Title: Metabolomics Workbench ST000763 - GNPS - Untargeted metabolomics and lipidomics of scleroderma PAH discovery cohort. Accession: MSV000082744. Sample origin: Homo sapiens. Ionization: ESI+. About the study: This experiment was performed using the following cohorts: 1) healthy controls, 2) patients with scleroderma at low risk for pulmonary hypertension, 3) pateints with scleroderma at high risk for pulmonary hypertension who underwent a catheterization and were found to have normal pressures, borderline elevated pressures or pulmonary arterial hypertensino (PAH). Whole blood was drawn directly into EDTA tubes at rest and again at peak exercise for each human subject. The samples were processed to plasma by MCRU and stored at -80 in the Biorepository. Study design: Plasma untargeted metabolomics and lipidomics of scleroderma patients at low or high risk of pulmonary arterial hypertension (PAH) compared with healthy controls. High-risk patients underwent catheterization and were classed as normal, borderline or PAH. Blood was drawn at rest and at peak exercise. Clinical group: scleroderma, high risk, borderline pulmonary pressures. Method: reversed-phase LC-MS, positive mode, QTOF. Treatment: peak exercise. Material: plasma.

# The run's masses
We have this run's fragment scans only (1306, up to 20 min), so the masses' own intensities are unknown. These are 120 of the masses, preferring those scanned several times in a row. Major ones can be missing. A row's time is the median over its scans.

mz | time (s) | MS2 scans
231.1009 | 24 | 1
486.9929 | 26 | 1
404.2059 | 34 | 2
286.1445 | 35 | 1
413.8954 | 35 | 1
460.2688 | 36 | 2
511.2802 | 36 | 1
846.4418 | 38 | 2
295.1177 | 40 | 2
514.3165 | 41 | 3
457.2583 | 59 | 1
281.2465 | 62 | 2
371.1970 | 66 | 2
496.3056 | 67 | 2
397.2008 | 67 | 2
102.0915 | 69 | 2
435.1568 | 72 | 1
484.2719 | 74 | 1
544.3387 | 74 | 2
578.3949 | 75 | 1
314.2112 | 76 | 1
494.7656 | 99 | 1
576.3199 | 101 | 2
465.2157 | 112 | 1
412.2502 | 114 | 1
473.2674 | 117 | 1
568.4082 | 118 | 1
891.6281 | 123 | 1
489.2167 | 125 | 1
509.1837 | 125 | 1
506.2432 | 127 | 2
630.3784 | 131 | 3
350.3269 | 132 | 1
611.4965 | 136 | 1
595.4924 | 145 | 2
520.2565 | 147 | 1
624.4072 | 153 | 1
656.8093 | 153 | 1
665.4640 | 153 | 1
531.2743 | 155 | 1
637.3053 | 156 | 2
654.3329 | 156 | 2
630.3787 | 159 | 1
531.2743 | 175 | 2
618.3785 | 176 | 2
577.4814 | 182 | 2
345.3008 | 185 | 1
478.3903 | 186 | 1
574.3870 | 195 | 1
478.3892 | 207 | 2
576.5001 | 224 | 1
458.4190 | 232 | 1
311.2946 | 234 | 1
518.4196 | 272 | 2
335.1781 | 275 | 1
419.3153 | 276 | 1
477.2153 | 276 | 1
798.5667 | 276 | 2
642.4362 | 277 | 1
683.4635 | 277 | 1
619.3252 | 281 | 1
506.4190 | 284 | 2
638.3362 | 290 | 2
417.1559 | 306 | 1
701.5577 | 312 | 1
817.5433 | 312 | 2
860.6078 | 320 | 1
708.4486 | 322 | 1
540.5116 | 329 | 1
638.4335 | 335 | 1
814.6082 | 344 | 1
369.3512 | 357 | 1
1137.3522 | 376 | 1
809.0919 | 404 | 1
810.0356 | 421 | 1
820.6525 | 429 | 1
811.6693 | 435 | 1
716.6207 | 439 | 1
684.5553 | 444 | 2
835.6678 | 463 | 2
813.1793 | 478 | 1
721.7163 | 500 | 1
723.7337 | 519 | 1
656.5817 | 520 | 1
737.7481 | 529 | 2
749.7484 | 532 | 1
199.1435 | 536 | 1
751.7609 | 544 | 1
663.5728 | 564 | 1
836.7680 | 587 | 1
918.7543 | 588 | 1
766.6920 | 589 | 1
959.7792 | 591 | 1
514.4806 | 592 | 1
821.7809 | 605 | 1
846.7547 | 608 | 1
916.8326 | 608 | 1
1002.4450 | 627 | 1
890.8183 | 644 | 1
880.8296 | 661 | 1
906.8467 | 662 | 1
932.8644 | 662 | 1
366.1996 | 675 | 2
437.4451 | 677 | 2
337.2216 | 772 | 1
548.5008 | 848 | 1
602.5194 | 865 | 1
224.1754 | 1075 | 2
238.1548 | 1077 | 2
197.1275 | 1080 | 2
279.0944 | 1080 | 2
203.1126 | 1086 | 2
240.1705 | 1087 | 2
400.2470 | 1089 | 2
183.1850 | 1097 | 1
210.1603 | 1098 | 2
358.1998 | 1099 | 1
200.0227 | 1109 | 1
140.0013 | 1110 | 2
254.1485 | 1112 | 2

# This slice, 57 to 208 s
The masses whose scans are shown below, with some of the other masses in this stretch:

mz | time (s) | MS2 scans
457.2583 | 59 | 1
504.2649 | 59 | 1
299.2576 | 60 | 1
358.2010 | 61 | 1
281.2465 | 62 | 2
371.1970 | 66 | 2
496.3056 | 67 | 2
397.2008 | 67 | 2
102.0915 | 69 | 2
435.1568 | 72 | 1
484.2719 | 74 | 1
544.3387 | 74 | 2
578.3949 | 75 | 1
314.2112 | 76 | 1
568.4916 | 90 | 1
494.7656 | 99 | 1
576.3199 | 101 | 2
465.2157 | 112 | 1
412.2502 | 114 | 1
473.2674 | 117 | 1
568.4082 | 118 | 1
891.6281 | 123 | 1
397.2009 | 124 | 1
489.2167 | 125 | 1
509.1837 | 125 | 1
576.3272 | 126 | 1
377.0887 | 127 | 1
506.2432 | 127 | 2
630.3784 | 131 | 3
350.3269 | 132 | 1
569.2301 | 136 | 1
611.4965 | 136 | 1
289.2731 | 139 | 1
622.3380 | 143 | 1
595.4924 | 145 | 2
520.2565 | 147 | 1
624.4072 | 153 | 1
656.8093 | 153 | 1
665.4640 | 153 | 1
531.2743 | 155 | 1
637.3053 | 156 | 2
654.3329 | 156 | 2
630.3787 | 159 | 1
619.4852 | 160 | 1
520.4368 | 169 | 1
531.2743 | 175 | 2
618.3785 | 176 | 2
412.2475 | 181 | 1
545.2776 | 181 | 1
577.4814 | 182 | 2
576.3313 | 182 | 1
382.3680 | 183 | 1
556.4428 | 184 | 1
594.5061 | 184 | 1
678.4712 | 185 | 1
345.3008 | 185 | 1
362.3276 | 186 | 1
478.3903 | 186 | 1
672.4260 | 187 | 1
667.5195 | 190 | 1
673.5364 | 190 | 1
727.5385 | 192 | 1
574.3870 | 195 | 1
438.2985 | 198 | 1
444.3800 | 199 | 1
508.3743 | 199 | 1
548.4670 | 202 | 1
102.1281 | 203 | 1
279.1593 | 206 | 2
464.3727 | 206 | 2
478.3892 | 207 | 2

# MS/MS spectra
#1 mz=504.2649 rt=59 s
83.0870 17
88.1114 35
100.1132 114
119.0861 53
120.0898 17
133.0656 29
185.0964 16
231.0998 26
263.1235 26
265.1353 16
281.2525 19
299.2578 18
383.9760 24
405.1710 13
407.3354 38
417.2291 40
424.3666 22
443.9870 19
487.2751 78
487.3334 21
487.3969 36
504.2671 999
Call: Small ions: 119.0861 C9H11+, 100.1132 C6H14N+, 88.1114 C5H14N+.

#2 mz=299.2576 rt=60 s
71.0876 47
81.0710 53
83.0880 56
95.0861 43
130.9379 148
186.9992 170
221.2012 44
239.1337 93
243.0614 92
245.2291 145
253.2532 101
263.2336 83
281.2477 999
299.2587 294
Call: C18H35O3+; most likely C18H34O3 as [M+H]+. No structure assigned. This scan alone may not settle the call. Confidence 0.77.
Peak formulas, by exact mass:
  81.0710 = C6H9+
  95.0861 = C7H11+
  253.2532 = C17H33O+ (CH2O2 lost)
  281.2477 = C18H33O2+ (H2O lost)
  299.2587 = C18H35O3+ (precursor)
Possible structures for C18H34O3 [M+H]+ (probability):
  10-Oxooctadecanoic acid, CCCCCCCCC(=O)CCCCCCCCC(=O)O: 0.12
  12-Oxooctadecanoic acid, CCCCCCC(=O)CCCCCCCCCCC(=O)O: 0.06
  4-Oxooctadecanoic acid, CCCCCCCCCCCCCCC(=O)CCC(=O)O: 0.03
  none of these: 0.79

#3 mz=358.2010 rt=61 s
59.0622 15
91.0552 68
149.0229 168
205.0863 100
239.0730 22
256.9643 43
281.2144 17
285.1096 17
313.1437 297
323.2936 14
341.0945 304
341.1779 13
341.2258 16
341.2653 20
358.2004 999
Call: Precursor loses C2H7N to 313.1437. Small ions: 91.0552 C7H7+. Often a marker: 91.0552 (benzyl or tropylium); isomers are possible.

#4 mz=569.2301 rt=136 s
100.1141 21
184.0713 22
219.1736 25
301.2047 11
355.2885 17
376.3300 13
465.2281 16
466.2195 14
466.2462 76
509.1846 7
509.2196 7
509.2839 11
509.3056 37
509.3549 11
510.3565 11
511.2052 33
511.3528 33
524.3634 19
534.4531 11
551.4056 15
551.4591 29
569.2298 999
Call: Best ion formula, uncertain: C33H38KO6+. This ion alone may not settle the call.

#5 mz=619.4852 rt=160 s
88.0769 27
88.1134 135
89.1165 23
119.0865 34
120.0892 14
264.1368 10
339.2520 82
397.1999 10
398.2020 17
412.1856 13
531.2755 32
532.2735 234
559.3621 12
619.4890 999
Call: Small ions: 119.0865 C9H11+, 88.0769 C4H10NO+.

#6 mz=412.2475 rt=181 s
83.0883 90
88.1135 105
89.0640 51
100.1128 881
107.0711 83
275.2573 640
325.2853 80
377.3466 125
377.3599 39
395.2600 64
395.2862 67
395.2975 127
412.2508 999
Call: Formula candidates: C18H39NO7P+ 0.11. Small ions: 107.0711 C4H11O3+, 100.1128 C6H14N+.

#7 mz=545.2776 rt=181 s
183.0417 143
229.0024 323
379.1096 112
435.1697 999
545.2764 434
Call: Formula candidates: C27H47O7P2+ 0.10.

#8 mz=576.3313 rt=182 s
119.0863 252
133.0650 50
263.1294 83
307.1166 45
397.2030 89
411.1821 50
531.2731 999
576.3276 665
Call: Formula candidates: C35H46NO6+ 0.19. Precursor loses C2H7N to 531.2731. Small ions: 119.0863 C9H11+.

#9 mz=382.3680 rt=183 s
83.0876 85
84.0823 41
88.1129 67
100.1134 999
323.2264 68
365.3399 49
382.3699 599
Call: Best ion formula, uncertain: C24H48NO2+. This scan alone may not settle the call.

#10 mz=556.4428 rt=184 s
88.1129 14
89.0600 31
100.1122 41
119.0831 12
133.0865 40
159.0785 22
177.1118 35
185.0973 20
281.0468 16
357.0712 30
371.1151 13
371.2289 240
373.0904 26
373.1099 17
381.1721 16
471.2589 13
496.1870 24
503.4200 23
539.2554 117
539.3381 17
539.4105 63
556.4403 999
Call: C28H62NO9+; most likely C28H58O9 as [M+NH4]+. No structure assigned. Confidence 0.89. Class: Organooxygen compounds.
Peak formulas, by exact mass:
  89.0600 = C4H9O2+
  133.0865 = C6H13O3+
  177.1118 = C8H17O4+
  185.0973 = C13H13O+
  371.2289 = C16H35O9+
  556.4403 = C28H62NO9+ (precursor)
Possible structures for C28H58O9 [M+NH4]+ (probability):
  Octaethylene glycol monododecyl ether, CCCCCCCCCCCCOCCOCCOCCOCCOCCOCCOCCOCCO: 0.47
  CC(C)CC(C)CC(CC(C)C)OCCOCCOCCOCCOCCOCCOCCOCCO: 0.04
  CCCCCCOCCOCCOCCOCCOCCOCCOCCOCCOCCCCCC: 0.04
  none of these: 0.45

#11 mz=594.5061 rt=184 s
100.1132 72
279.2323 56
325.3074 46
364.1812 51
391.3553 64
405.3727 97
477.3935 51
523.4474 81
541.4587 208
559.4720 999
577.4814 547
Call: C36H68NO5+; most likely C36H64O5 as [M+NH4]+. No structure assigned. Confidence 0.85.
Peak formulas, by exact mass:
  279.2323 = C18H31O2+
  391.3553 = C26H47O2+
  405.3727 = C27H49O2+
  477.3935 = C30H53O4+
  559.4720 = C36H63O4+ (H2O + NH3 lost)
  577.4814 = C36H65O5+ (NH3 lost)

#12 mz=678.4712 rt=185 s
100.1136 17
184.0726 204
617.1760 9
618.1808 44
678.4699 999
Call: Tentatively the lipid PS O-29:1 (C35H68NO9P, [M+H]+). Confidence 0.53.
Peak formulas, by exact mass:
  184.0726 = C5H15NO4P+
  678.4699 = C35H69NO9P+ (precursor)

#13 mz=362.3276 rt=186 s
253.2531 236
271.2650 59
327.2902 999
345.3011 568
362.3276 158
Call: Probably MG 17:0, C20H40O4, as [M+NH4]+. Confidence 0.83.
Peak formulas, by exact mass:
  253.2531 = C17H33O+
  271.2650 = C17H35O2+ (C3H9NO2 lost)
  327.2902 = C20H39O3+ (H2O + NH3 lost)
  345.3011 = C20H41O4+ (NH3 lost)
  362.3276 = C20H44NO4+ (precursor)

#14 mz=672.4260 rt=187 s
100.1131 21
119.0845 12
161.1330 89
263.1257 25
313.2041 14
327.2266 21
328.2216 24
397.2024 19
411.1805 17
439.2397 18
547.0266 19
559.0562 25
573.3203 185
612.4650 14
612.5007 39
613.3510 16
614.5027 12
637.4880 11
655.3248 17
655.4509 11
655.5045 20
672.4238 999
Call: Small ions: 161.1330 C12H17+, 100.1131 C6H14N+.

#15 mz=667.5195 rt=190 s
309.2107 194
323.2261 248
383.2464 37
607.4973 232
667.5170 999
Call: Formula candidates: C36H77O6P2+ 0.23. Precursor loses C2H4O2 to 607.4973.

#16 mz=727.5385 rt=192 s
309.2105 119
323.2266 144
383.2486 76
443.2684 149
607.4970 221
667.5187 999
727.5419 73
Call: Formula candidates: C40H76N2O7P+ 0.24. Precursor loses C2H4O2 to 667.5187.

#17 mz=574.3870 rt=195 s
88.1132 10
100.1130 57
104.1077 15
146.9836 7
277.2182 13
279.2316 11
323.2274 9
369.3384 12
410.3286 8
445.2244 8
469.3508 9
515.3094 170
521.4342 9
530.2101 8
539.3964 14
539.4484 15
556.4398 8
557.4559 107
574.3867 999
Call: C28H58NNaO7P+; most likely C28H58NO7P as [M+Na]+. No structure assigned. Confidence 0.81.
Peak formulas, by exact mass:
  88.1132 = C5H14N+
  100.1130 = C6H14N+
  104.1077 = C5H14NO+
  146.9836 = C4H4O4P+
  277.2182 = C18H29O2+
  369.3384 = C23H45O3+
  410.3286 = C24H44NO4+
  515.3094 = C25H49NaO7P+ (C3H9N lost)
  574.3867 = C28H58NNaO7P+ (precursor)

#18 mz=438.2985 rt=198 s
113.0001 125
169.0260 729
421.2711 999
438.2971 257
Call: Formula candidates: C21H45NO6P+ 0.84; C26H41NNaO3+ 0.08. If C21H45NO6P+: assigned ions: 421.2711 C21H42O6P+, 169.0260 C4H10O5P+, 113.0001 CH6O4P+. Precursor loses NH3 to 421.2711.

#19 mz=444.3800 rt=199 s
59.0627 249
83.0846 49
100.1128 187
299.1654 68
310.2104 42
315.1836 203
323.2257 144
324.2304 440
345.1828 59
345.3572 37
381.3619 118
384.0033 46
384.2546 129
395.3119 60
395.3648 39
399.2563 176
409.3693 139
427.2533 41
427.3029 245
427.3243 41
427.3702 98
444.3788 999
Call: Small ions: 100.1128 C6H14N+, 83.0846 C6H11+.

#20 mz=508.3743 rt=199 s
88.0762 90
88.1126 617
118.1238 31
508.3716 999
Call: Formula candidates: C28H50N3O5+ 0.22. Small ions: 88.1126 C5H14N+, 88.0762 C4H10NO+.

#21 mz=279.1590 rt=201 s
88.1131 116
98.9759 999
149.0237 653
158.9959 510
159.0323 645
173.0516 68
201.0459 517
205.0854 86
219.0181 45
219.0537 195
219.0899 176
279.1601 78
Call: Reads as calcium adduct ion (CaC10H27N2O4+). Confidence 0.73.

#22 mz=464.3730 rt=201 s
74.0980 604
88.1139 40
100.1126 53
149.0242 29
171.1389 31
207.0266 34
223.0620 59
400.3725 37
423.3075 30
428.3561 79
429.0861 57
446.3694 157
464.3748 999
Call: Best ion formula, uncertain: C28H50NO4+. This scan alone may not settle the call.

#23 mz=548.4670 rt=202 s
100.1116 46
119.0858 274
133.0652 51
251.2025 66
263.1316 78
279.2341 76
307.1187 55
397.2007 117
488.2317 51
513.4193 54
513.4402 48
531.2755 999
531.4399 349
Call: Precursor loses NH3 to 531.4399. Small ions: 119.0858 C9H11+.

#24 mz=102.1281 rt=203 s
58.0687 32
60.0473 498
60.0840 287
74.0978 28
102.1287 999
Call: Best ion formula, uncertain: C6H16N+.

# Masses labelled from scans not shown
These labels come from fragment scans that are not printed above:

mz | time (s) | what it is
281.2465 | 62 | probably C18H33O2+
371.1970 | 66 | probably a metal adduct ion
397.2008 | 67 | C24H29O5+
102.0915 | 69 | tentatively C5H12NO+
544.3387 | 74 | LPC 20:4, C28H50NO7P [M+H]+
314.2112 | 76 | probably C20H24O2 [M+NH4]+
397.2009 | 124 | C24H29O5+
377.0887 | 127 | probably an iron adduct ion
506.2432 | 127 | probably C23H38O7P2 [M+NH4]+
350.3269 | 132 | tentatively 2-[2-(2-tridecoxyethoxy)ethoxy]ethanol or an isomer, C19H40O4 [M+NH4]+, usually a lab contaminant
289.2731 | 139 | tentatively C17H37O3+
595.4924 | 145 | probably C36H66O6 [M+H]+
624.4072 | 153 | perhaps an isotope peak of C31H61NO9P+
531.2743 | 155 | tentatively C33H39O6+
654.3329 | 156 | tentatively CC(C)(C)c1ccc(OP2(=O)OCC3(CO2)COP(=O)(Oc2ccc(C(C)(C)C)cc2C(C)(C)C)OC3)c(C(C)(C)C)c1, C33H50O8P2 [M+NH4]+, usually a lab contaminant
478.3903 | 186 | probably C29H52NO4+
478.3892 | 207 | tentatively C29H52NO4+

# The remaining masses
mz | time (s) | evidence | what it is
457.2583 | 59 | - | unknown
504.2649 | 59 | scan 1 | unknown
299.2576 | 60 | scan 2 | probably C18H34O3 [M+H]+
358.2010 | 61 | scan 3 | unknown
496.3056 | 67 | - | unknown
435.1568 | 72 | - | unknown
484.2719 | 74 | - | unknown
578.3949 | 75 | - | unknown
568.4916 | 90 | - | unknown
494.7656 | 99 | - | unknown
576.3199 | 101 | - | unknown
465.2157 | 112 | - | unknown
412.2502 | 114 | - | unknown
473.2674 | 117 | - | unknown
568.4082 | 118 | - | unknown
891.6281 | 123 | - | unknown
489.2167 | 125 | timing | probably [M+H]+ of the molecule that gives 506.2432 (C23H38O7P2)
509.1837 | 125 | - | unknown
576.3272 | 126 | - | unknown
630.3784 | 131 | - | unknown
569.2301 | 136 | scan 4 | tentatively C33H38KO6+
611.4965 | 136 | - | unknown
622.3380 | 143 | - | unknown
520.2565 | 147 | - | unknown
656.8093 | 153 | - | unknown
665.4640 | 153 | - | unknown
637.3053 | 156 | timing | probably [M+H]+ of the molecule that gives 654.3329 (C33H50O8P2), usually a lab contaminant
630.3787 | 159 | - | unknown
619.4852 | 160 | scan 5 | unknown
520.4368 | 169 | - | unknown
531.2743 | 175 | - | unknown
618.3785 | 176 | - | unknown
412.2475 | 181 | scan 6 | unknown
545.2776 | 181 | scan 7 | unknown
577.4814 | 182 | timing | probably [M+H]+ of the molecule that gives 594.5061 (C36H64O5)
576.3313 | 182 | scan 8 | unknown
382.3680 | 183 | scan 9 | tentatively C24H48NO2+
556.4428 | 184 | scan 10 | probably C28H58O9 [M+NH4]+
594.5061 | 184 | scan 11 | probably C36H64O5 [M+NH4]+
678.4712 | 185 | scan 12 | tentatively PS O-29:1, C35H68NO9P [M+H]+
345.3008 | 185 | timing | probably [M+H]+ of the molecule that gives 362.3276 (likely MG 17:0)
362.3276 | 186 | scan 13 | likely MG 17:0, C20H40O4 [M+NH4]+
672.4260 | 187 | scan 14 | unknown
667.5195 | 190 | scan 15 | unknown
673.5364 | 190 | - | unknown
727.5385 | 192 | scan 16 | unknown
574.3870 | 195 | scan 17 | probably C28H58NO7P [M+Na]+
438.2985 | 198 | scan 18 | unknown
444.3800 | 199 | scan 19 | unknown
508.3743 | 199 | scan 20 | unknown
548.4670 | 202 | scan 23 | unknown
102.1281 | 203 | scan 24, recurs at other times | tentatively C6H16N+ (perhaps background, or a peak's tail)
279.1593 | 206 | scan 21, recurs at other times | probably a calcium adduct ion (perhaps background, or a peak's tail)
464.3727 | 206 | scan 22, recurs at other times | tentatively C28H50NO4+ (perhaps background, or a peak's tail)

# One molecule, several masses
- At 127 s, 2 masses probably come from one molecule, C23H38O7P2: 506.2432 [M+NH4]+ and 489.2167 [M+H]+.
- At 156 s, 2 masses probably come from one molecule, tentatively CC(C)(C)c1ccc(OP2(=O)OCC3(CO2)COP(=O)(Oc2ccc(C(C)(C)C)cc2C(C)(C)C)OC3)c(C(C)(C)C)c1 (C33H50O8P2), usually a lab contaminant: 654.3329 [M+NH4]+ and 637.3053 [M+H]+.
- At 184 s, 2 masses probably come from one molecule, C36H64O5: 594.5061 [M+NH4]+ and 577.4814 [M+H]+.
- At 186 s, 2 masses probably come from one molecule, likely MG 17:0 (C20H40O4): 362.3276 [M+NH4]+ and 345.3008 [M+H]+.